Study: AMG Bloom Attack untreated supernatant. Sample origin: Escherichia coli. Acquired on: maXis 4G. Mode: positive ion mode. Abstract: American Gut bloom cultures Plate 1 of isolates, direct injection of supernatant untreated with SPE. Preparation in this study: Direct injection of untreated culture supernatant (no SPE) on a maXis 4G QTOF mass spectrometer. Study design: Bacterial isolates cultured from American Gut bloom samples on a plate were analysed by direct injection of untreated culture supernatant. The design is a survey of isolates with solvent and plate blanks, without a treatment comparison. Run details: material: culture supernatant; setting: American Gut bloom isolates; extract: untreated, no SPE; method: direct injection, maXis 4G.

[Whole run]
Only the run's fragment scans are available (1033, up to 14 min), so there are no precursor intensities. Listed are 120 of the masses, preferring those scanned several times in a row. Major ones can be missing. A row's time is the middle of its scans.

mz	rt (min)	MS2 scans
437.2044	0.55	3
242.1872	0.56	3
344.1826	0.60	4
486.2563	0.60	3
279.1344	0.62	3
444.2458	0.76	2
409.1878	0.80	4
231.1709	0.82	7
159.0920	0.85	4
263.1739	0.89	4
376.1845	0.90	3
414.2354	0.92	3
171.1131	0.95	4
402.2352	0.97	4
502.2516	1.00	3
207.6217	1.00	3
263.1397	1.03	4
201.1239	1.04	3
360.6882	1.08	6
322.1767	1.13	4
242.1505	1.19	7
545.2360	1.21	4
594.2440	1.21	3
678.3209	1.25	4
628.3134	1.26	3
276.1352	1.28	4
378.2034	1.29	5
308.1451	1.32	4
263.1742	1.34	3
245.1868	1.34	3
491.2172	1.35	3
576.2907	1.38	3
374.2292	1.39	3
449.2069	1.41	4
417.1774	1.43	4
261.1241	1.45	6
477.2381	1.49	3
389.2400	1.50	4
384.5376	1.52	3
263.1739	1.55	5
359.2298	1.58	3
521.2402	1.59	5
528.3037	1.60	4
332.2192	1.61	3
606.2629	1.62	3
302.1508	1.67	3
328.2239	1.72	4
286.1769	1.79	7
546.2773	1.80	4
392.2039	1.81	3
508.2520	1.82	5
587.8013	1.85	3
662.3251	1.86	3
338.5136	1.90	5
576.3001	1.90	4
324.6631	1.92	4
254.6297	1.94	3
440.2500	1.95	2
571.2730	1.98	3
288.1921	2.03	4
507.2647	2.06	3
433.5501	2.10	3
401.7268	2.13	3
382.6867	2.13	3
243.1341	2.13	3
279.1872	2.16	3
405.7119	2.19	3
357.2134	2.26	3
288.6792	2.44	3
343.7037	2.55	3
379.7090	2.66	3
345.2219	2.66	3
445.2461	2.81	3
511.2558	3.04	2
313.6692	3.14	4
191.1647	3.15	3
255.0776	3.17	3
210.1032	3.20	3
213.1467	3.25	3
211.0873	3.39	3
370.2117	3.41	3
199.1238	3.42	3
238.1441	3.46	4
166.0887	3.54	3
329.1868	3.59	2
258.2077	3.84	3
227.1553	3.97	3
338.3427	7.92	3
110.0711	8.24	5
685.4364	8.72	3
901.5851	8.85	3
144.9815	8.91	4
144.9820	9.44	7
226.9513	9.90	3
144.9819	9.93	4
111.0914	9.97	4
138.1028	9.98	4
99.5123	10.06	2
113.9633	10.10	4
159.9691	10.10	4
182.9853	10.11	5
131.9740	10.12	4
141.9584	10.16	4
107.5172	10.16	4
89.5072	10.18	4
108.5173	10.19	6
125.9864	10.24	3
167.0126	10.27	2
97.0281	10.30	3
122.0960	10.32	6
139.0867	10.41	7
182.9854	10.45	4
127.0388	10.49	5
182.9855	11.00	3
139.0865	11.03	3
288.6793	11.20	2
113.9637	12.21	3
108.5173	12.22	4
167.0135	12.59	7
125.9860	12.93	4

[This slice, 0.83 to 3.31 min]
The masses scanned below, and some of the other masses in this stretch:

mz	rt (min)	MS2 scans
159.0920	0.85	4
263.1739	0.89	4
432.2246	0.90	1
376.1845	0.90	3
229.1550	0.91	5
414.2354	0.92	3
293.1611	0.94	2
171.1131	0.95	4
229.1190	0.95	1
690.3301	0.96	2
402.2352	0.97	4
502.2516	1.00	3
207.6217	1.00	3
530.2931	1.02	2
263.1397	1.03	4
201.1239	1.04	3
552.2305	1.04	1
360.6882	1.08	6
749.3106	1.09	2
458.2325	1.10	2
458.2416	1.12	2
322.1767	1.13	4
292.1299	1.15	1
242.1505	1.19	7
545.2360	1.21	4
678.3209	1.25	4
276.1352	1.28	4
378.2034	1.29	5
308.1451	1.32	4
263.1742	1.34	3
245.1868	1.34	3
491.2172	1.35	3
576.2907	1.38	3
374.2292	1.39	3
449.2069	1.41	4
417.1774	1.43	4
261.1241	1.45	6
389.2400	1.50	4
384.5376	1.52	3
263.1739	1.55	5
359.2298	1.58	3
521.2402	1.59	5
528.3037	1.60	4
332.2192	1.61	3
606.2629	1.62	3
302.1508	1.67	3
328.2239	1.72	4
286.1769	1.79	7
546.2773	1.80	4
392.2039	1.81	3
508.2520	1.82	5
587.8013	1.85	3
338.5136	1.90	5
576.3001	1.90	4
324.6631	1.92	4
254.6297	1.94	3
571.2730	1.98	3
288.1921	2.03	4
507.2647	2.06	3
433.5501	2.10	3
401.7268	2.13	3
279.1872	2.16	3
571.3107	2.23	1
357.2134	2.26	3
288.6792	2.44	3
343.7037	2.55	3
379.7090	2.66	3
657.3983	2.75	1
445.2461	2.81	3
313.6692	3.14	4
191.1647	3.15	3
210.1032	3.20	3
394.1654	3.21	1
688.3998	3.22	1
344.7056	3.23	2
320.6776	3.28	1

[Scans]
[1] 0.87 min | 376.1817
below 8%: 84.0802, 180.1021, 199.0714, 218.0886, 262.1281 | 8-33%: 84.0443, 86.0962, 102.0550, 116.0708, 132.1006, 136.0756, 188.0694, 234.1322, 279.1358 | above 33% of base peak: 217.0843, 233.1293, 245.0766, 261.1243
Fragments with one fitting formula: 116.0708 C5H10NO2+, 102.0550 C4H8NO2+, 86.0962 C5H12N+, 84.0802 C5H10N+, 84.0443 C4H6NO+. Commonly read as 86.0962 (leucine or isoleucine immonium), though other structures fit.

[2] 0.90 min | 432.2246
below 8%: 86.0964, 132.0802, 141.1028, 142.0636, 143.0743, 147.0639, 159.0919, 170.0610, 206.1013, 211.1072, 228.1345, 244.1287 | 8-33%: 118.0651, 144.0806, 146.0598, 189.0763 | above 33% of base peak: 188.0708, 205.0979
Tentatively CC(C)CC(NC(=O)C(N)CC(N)=O)C(=O)NC(Cc1c[nH]c2ccccc12)C(=O)O or a related isomer (C21H29N5O5, [M+H]+). Class: Polypeptides.
Fragment ions:
211.1072 C10H15N2O3+
205.0979 C11H13N2O2+
188.0708 C11H10NO2+
170.0610 C11H8NO+
159.0919 C10H11N2+
146.0598 C9H8NO+
144.0806 C10H10N+
141.1028 C7H13N2O+
132.0802 C9H10N+
118.0651 C8H8N+
Possible structures for C21H29N5O5 [M+H]+ (probability):
CC(C)CC(NC(=O)C(N)CC(N)=O)C(=O)NC(Cc1c[nH]c2ccccc12)C(=O)O (23%)
CCC(C)C(NC(=O)C(N)CC(N)=O)C(=O)NC(Cc1c[nH]c2ccccc12)C(=O)O (7%)
other (70%)

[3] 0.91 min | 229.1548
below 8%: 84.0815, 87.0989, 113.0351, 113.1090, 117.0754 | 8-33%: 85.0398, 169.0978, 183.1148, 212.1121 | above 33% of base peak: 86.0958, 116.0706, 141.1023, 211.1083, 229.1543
Tentatively 1-[(2S)-2-aminohexanoyl]pyrrolidine-2-carboxylic acid, CCCCC(N)C(=O)N1CCCC1C(=O)O or a related isomer (C11H20N2O3, [M+H]+). Class: Carboxylic acids and derivatives.
Fragment ions:
229.1543 C11H21N2O3+ precursor
169.0978 C8H13N2O2+ (C3H8O lost)
141.1023 C7H13N2O+ (C4H8O2 lost)
116.0706 C5H10NO2+ (C6H11NO lost)
113.0351 C4H5N2O2+ (C7H16O lost)
86.0958 C5H12N+ (C6H9NO3 lost)
85.0398 C3H5N2O+ (C8H16O2 lost)

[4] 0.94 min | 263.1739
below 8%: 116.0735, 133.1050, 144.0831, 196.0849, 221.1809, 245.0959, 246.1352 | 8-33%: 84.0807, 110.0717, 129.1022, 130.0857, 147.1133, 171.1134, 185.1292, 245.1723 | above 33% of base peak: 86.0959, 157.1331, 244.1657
Fragments with one fitting formula: 86.0959 C5H12N+, 84.0807 C5H10N+. Commonly read as 86.0959 (leucine or isoleucine immonium), though other structures fit.

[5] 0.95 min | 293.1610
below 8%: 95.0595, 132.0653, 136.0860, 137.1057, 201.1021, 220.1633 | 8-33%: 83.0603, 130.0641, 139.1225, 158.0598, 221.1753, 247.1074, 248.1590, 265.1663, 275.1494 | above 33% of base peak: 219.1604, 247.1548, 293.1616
The ion is C14H21N4O3+. Class: Carboxylic acids and derivatives.
Fragment ions:
293.1616 C14H21N4O3+ precursor
275.1494 C14H19N4O2+ (H2O lost)
265.1663 C13H21N4O2+ (CO lost)
247.1548 C13H19N4O+ (CH2O2 lost)
247.1074 C13H15N2O3+ (CH6N2 lost)
221.1753 C12H21N4+ (C2O3 lost)
219.1604 C12H19N4+ (C2H2O3 lost)
201.1021 C12H13N2O+ (C2H8N2O2 lost)
158.0598 C10H8NO+ (C4H13N3O2 lost)
139.1225 C8H15N2+ (C6H6N2O3 lost)
132.0653 C5H10NO3+ (C9H11N3 lost)
95.0595 C5H7N2+ (C9H14N2O3 lost)
83.0603 C4H7N2+
Possible structures for C14H20N4O3 [M+H]+ (probability):
CC(C)CC1NC=CN(C(Cc2cnc[nH]2)C(=O)O)C1=O (in silico) (10%)
other (90%)

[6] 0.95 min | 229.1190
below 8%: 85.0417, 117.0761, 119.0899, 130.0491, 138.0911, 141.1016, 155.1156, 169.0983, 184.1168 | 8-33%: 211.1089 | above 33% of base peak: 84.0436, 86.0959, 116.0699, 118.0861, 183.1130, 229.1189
[M+H]+ of C10H16N2O4. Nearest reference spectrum Pyroglutamylvaline, CC(C)C(NC(=O)C1CCC(=O)N1)C(=O)O; the fit is partial, so an isomer is as likely. Compound class: Organic acids and derivatives / Carboxylic acids and derivatives.
Fragment ions:
229.1189 C10H17N2O4+ precursor
211.1089 C10H15N2O3+ (H2O lost)
183.1130 C9H15N2O2+ (CH2O2 lost)
138.0911 C8H12NO+ (C2H5NO3 lost)
118.0861 C5H12NO2+ (C5H5NO2 lost)
116.0699 C5H10NO2+ (C5H7NO2 lost)
86.0959 C5H12N+ (C5H5NO4 lost)
84.0436 C4H6NO+ (C6H11NO3 lost)

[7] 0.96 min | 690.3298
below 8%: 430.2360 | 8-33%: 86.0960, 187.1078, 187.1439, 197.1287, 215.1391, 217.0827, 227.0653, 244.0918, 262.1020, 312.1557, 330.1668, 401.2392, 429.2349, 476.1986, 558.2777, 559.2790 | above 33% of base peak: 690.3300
C28H48N7O13+; most likely C28H47N7O13 as [M+H]+. No structure assigned.
Fragment ions:
690.3300 C28H48N7O13+ precursor
558.2777 C24H40N5O10+ (C4H8N2O3 lost)
476.1986 C18H30N5O10+
215.1391 C10H19N2O3+
197.1287 C10H17N2O2+
187.1439 C9H19N2O2+
187.1078 C8H15N2O3+
86.0960 C5H12N+

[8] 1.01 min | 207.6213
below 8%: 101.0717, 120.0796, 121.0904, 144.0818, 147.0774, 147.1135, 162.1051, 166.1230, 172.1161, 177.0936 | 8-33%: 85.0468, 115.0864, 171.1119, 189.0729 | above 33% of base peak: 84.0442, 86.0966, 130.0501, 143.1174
No annotation.

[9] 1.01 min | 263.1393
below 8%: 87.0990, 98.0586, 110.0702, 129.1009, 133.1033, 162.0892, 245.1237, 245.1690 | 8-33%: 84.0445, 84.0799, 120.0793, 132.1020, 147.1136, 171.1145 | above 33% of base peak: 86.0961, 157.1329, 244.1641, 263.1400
Fragments with one fitting formula: 86.0961 C5H12N+, 84.0799 C5H10N+, 84.0445 C4H6NO+. Commonly read as 86.0961 (leucine or isoleucine immonium), 84.0445 (glutamate or glutamine fragment), though other structures fit.

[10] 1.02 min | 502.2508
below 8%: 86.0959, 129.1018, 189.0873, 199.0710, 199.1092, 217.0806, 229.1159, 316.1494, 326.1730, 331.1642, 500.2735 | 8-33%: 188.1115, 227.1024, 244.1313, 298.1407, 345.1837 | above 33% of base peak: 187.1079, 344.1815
Tentative composition C21H36N5O9+. This scan alone may not settle the call.
Fragment ions:
344.1815 C15H26N3O6+ (C6H10N2O3 lost)
331.1642 C18H23N2O4+
298.1407 C13H20N3O5+
229.1159 C5H17N4O6+
227.1024 C10H15N2O4+
199.1092 C9H15N2O3+
199.0710 C8H11N2O4+
187.1079 C8H15N2O3+
Possible structures for C21H35N5O9 [M+H]+ (probability):
CC(N)C(=O)NC(CO)C(=O)N1CCCC1C(=O)NC(CCC(=O)O)C(=O)NC(C(=O)O)C(C)C (in silico) (12%)
other (88%)

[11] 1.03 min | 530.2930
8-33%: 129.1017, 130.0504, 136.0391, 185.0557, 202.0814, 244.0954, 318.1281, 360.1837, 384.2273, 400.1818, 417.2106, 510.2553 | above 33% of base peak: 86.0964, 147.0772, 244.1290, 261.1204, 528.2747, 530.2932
Tentatively CCC(C)C(N)C(=O)NCC(=O)NC(C(=O)NC(CC(N)=O)C(=O)NC(CCC(N)=O)C(=O)O)C(C)C or a related isomer (C22H39N7O8, [M+H]+). Class: Polypeptides.
Fragment ions:
530.2932 C22H40N7O8+ precursor
417.2106 C16H29N6O7+ (C6H11NO lost)
400.1818 C16H26N5O7+ (C6H14N2O lost)
360.1837 C9H26N7O8+ (C13H14 lost)
261.1204 C9H17N4O5+
244.1290 C10H18N3O4+
244.0954 C10H10N7O+
185.0557 C7H9N2O4+
147.0772 C5H11N2O3+
136.0391 C7H6NO2+
130.0504 C5H8NO3+
129.1017 C6H13N2O+
86.0964 C5H12N+
Possible structures for C22H39N7O8 [M+H]+ (probability):
CCC(C)C(N)C(=O)NCC(=O)NC(C(=O)NC(CC(N)=O)C(=O)NC(CCC(N)=O)C(=O)O)C(C)C (18%)
CC(C)CC(N)C(=O)NCC(=O)NC(C(=O)NC(CC(N)=O)C(=O)NC(CCC(N)=O)C(=O)O)C(C)C (in silico) (3%)
other (79%)

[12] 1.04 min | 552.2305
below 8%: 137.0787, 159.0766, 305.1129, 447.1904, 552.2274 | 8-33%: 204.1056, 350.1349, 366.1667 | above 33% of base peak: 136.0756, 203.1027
Tentatively CC(NC(=O)C(N)CC(=O)O)C(=O)NC(Cc1ccc(O)cc1)C(=O)N1CCCC1C(=O)NC(CO)C(=O)O or a related isomer (C24H33N5O10, [M+H]+). Class: Polypeptides.
Fragment ions:
552.2274 C24H34N5O10+ precursor
366.1667 C17H24N3O6+ (C7H10N2O4 lost)
350.1349 C16H20N3O6+
203.1027 C8H15N2O4+
159.0766 C6H11N2O3+
136.0756 C8H10NO+

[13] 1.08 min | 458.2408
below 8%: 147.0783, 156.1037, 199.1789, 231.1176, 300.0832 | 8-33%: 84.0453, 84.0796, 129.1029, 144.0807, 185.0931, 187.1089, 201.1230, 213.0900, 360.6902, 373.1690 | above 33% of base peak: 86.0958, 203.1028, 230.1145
Fragments with one fitting formula: 144.0807 C10H10N+, 129.1029 C6H13N2O+, 86.0958 C5H12N+, 84.0453 C4H6NO+. Commonly read as 86.0958 (leucine or isoleucine immonium), though other structures fit.

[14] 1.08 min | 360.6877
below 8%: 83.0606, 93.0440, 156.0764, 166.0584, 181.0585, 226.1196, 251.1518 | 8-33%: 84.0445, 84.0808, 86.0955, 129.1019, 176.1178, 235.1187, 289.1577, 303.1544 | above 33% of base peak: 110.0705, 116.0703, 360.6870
Fragments with one fitting formula: 156.0764 C6H10N3O2+, 116.0703 C5H10NO2+, 86.0955 C5H12N+, 84.0808 C5H10N+, 84.0445 C4H6NO+, 83.0606 C4H7N2+. Commonly read as 84.0808 (lysine or pipecolate immonium), though other structures fit.

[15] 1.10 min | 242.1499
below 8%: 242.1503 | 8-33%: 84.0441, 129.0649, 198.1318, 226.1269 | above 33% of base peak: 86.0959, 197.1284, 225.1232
Tentatively CC(C)CC1NC(=O)C(CCC(N)=O)NC1=O or a related isomer (C11H19N3O3, [M+H]+). Class: Carboxylic acids and derivatives.
Fragment ions:
242.1503 C11H20N3O3+ precursor
225.1232 C11H17N2O3+ (NH3 lost)
197.1284 C10H17N2O2+ (CH3NO lost)
86.0959 C5H12N+ (C6H8N2O3 lost)
84.0441 C4H6NO+ (C7H14N2O2 lost)

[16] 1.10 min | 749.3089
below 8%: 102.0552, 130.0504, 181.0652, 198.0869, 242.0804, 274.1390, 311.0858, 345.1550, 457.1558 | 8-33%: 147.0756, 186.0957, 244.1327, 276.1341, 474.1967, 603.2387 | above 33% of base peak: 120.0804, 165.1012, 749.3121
C32H45N8O13+; most likely C32H44N8O13 as [M+H]+. No structure assigned.
Fragment ions:
749.3121 C32H45N8O13+ precursor
276.1341 C14H18N3O3+
274.1390 C11H20N3O5+
244.1327 C15H18NO2+
242.0804 C14H12NO3+
198.0869 C8H12N3O3+
181.0652 C13H9O+
165.1012 C7H11N5+•
130.0504 C5H8NO3+
120.0804 C8H10N+
102.0552 C4H8NO2+
Possible structures (probability):
C=C(NC(=O)C(CCC(N)=O)NC(=O)C(N)Cc1ccccc1)C(=O)NC(CCC(=O)O)C(=O)NC(CCC(=O)O)C(=O)NC(CCC(N)=O)C(=O)O as [M+H]+ (in silico) (16%)
NC(=O)CCC(NC(=O)C(CCC(=O)O)NC(=O)C(CCC(=O)O)NC(=O)C(CO)NC(=O)C(CCC(N)=O)NC(=O)C(N)Cc1ccccc1)C(=O)O as [M+H-H2O]+ (10%)
other (74%)

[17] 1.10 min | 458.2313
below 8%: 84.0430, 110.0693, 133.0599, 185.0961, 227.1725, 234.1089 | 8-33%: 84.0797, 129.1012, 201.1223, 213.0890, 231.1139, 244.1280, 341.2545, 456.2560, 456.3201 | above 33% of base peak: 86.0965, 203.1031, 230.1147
Fragments with one fitting formula: 86.0965 C5H12N+. Commonly read as 86.0965 (leucine or isoleucine immonium), though other structures fit.

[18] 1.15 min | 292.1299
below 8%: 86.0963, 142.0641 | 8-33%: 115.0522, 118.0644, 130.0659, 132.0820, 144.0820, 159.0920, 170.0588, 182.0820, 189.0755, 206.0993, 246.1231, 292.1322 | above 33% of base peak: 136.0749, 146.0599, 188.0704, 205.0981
Likely NC(CO)C(=O)NC(Cc1c[nH]c2ccccc12)C(=O)O or a close isomer (C14H17N3O4, [M+H]+). Class: Carboxylic acids and derivatives.
Fragment ions:
292.1322 C14H18N3O4+ precursor
246.1231 C13H16N3O2+ (CH2O2 lost)
205.0981 C11H13N2O2+ (C3H5NO2 lost)
188.0704 C11H10NO2+ (C3H8N2O2 lost)
182.0820 C9H12NO3+ (C5H6N2O lost)
159.0920 C10H11N2+ (C4H7NO4 lost)
146.0599 C9H8NO+ (C5H10N2O3 lost)
144.0820 C10H10N+ (C4H8N2O4 lost)
136.0749 C8H10NO+ (C6H8N2O3 lost)
132.0820 C9H10N+ (C5H8N2O4 lost)
130.0659 C9H8N+ (C5H10N2O4 lost)
118.0644 C8H8N+ (C6H10N2O4 lost)
86.0963 C5H12N+

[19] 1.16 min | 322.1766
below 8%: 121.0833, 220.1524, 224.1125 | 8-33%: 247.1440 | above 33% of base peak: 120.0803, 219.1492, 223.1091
Likely Val-Phe-Gly, CC(C)C(N)C(=O)NC(Cc1ccccc1)C(=O)NCC(=O)O or a close isomer (C16H23N3O4, [M+H]+). Class: Polypeptides.
Fragment ions:
247.1440 C14H19N2O2+ (C2H5NO2 lost)
223.1091 C11H15N2O3+ (C5H9NO lost)
219.1492 C13H19N2O+ (C3H5NO3 lost)
120.0803 C8H10N+

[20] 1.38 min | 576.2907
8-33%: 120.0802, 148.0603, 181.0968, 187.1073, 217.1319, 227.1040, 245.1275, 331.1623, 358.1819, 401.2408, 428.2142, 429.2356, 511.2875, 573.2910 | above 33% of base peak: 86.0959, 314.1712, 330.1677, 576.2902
Fragments with one fitting formula: 120.0802 C8H10N+, 86.0959 C5H12N+. Commonly read as 120.0802 (phenylalanine immonium), 86.0959 (leucine or isoleucine immonium), though other structures fit.

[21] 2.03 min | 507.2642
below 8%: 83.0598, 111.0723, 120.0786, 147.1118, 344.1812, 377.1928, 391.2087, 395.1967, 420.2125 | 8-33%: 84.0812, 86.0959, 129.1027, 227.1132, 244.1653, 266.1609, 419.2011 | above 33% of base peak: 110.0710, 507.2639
Fragments with one fitting formula: 129.1027 C6H13N2O+, 110.0710 C5H8N3+, 86.0959 C5H12N+, 84.0812 C5H10N+, 83.0598 C4H7N2+. Commonly read as 110.0710 (histidine immonium), though other structures fit.

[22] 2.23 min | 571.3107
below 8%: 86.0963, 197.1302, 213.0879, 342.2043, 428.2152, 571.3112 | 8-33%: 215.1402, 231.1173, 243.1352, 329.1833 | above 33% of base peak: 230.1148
Tentatively CCC(C)C(NC(=O)C(N)CCC(=O)O)C(=O)NC(C(=O)N1CCCC1C(=O)NC(CC(N)=O)C(=O)O)C(C)C or a related isomer (C25H42N6O9, [M+H]+).
Fragment ions:
571.3112 C25H43N6O9+ precursor
329.1833 C14H25N4O5+
230.1148 C9H16N3O4+
215.1402 C10H19N2O3+
Possible structures for C25H42N6O9 [M+H]+ (probability):
CCC(C)C(NC(=O)C(N)CCC(=O)O)C(=O)NC(C(=O)N1CCCC1C(=O)NC(CC(N)=O)C(=O)O)C(C)C (13%)
other (87%)

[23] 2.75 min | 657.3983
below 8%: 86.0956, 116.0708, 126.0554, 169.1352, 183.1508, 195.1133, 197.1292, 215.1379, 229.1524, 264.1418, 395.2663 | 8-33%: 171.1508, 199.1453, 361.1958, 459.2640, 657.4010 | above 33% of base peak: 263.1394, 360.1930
Tentatively CC(C)C(N)C(=O)NC(C(=O)NC(C(=O)N1CCCC1C(=O)N1CCCC1C(=O)NC(Cc1ccccc1)C(=O)O)C(C)C)C(C)C or a related isomer (C34H52N6O7, [M+H]+). Class: Polypeptides.
Fragment ions:
657.4010 C34H53N6O7+ precursor
360.1930 C19H26N3O4+
263.1394 C14H19N2O3+
199.1453 C10H19N2O2+
197.1292 C10H17N2O2+
195.1133 C10H15N2O2+
126.0554 C6H8NO2+
86.0956 C5H12N+

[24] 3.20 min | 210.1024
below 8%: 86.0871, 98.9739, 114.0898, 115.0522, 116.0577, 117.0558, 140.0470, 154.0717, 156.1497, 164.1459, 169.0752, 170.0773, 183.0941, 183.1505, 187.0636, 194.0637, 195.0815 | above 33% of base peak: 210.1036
The ion is C13H12N3+. This scan alone may not settle the call.

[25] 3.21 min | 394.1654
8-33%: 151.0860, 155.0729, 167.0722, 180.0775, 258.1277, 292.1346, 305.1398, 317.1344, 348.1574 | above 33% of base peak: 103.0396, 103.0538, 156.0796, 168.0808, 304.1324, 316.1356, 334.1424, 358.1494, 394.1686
Precursor loses C2H4O2 to 334.1424. Fragments with one fitting formula: 103.0538 C8H7+, 103.0396 C4H7O3+. Tentative formulas, best first: C15H28N3O7S+ 0.21.

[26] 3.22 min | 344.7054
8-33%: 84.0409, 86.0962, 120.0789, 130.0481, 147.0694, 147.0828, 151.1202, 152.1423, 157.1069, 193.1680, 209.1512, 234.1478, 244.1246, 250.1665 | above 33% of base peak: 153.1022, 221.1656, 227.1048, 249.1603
Fragments with one fitting formula: 86.0962 C5H12N+.

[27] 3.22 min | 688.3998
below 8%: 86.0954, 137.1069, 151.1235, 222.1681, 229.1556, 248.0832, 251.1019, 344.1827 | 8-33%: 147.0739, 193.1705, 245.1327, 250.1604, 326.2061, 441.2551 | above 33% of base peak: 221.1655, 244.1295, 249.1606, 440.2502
Fragments with one fitting formula: 151.1235 C9H15N2+, 137.1069 C8H13N2+.

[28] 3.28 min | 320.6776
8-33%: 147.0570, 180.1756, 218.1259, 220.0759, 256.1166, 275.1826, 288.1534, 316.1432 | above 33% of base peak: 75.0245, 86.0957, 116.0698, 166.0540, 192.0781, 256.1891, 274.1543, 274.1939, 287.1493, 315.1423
Fragments with one fitting formula: 116.0698 C5H10NO2+, 86.0957 C5H12N+. Commonly read as 86.0957 (leucine or isoleucine immonium), though other structures fit.

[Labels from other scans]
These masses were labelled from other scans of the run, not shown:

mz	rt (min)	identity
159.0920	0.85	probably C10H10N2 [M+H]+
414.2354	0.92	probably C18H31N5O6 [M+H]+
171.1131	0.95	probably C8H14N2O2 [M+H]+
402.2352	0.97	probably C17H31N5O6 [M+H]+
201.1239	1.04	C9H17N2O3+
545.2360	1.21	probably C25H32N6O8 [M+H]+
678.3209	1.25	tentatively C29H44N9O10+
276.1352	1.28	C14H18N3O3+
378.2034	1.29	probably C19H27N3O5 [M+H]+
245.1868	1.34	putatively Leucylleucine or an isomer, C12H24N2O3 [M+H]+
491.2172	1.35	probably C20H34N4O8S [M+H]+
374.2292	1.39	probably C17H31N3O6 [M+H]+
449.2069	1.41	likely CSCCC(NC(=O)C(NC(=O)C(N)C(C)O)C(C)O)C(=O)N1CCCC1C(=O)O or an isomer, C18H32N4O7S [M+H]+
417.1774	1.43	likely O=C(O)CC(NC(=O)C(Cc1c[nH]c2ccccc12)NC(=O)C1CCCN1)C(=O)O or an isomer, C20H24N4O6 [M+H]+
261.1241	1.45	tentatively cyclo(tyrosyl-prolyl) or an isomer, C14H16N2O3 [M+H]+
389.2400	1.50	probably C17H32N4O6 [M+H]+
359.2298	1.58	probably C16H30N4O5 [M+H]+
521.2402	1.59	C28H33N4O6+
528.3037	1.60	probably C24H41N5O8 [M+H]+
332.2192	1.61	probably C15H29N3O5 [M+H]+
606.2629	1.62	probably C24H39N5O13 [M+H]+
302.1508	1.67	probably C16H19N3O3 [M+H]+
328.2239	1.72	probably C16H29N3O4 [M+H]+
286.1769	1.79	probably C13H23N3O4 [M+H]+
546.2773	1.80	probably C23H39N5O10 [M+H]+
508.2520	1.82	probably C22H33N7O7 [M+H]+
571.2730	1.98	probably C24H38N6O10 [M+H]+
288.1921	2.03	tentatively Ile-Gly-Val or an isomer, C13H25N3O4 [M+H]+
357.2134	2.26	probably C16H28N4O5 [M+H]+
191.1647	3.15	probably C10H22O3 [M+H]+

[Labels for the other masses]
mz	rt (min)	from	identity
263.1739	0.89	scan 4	unassigned
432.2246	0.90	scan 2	tentatively CC(C)CC(NC(=O)C(N)CC(N)=O)C(=O)NC(Cc1c[nH]c2ccccc12)C(=O)O or an isomer, C21H29N5O5 [M+H]+
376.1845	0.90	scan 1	unassigned
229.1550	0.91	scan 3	tentatively 1-[(2S)-2-aminohexanoyl]pyrrolidine-2-carboxylic acid or an isomer, C11H20N2O3 [M+H]+
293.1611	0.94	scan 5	C14H21N4O3+
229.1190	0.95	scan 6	tentatively Pyroglutamylvaline or an isomer, C10H16N2O4 [M+H]+
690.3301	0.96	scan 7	probably C28H47N7O13 [M+H]+
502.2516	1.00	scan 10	tentatively C21H36N5O9+
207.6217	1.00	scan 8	unassigned
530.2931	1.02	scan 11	tentatively CCC(C)C(N)C(=O)NCC(=O)NC(C(=O)NC(CC(N)=O)C(=O)NC(CCC(N)=O)C(=O)O)C(C)C or an isomer, C22H39N7O8 [M+H]+
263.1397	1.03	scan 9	unassigned
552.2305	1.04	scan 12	tentatively CC(NC(=O)C(N)CC(=O)O)C(=O)NC(Cc1ccc(O)cc1)C(=O)N1CCCC1C(=O)NC(CO)C(=O)O or an isomer, C24H33N5O10 [M+H]+
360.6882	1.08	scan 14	unassigned
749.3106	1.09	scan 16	probably C32H44N8O13 [M+H]+
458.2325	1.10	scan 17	unassigned
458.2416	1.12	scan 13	unassigned
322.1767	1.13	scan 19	likely Val-Phe-Gly or an isomer, C16H23N3O4 [M+H]+
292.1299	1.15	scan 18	likely NC(CO)C(=O)NC(Cc1c[nH]c2ccccc12)C(=O)O or an isomer, C14H17N3O4 [M+H]+
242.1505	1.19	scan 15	tentatively CC(C)CC1NC(=O)C(CCC(N)=O)NC1=O or an isomer, C11H19N3O3 [M+H]+
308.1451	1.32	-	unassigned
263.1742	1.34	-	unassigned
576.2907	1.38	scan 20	unassigned
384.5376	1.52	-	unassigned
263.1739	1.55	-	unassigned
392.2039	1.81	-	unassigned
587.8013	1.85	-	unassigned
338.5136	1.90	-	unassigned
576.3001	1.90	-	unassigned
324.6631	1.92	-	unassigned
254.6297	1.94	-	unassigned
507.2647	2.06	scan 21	unassigned
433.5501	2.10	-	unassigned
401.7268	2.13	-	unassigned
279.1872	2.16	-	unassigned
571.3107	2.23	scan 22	tentatively CCC(C)C(NC(=O)C(N)CCC(=O)O)C(=O)NC(C(=O)N1CCCC1C(=O)NC(CC(N)=O)C(=O)O)C(C)C or an isomer, C25H42N6O9 [M+H]+
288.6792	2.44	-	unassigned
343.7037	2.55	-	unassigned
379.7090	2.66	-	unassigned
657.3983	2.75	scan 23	tentatively CC(C)C(N)C(=O)NC(C(=O)NC(C(=O)N1CCCC1C(=O)N1CCCC1C(=O)NC(Cc1ccccc1)C(=O)O)C(C)C)C(C)C or an isomer, C34H52N6O7 [M+H]+
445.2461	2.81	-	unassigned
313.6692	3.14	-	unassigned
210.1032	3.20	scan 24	probably C13H12N3+
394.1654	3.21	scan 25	unassigned
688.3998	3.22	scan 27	unassigned
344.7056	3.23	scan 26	unassigned
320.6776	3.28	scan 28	unassigned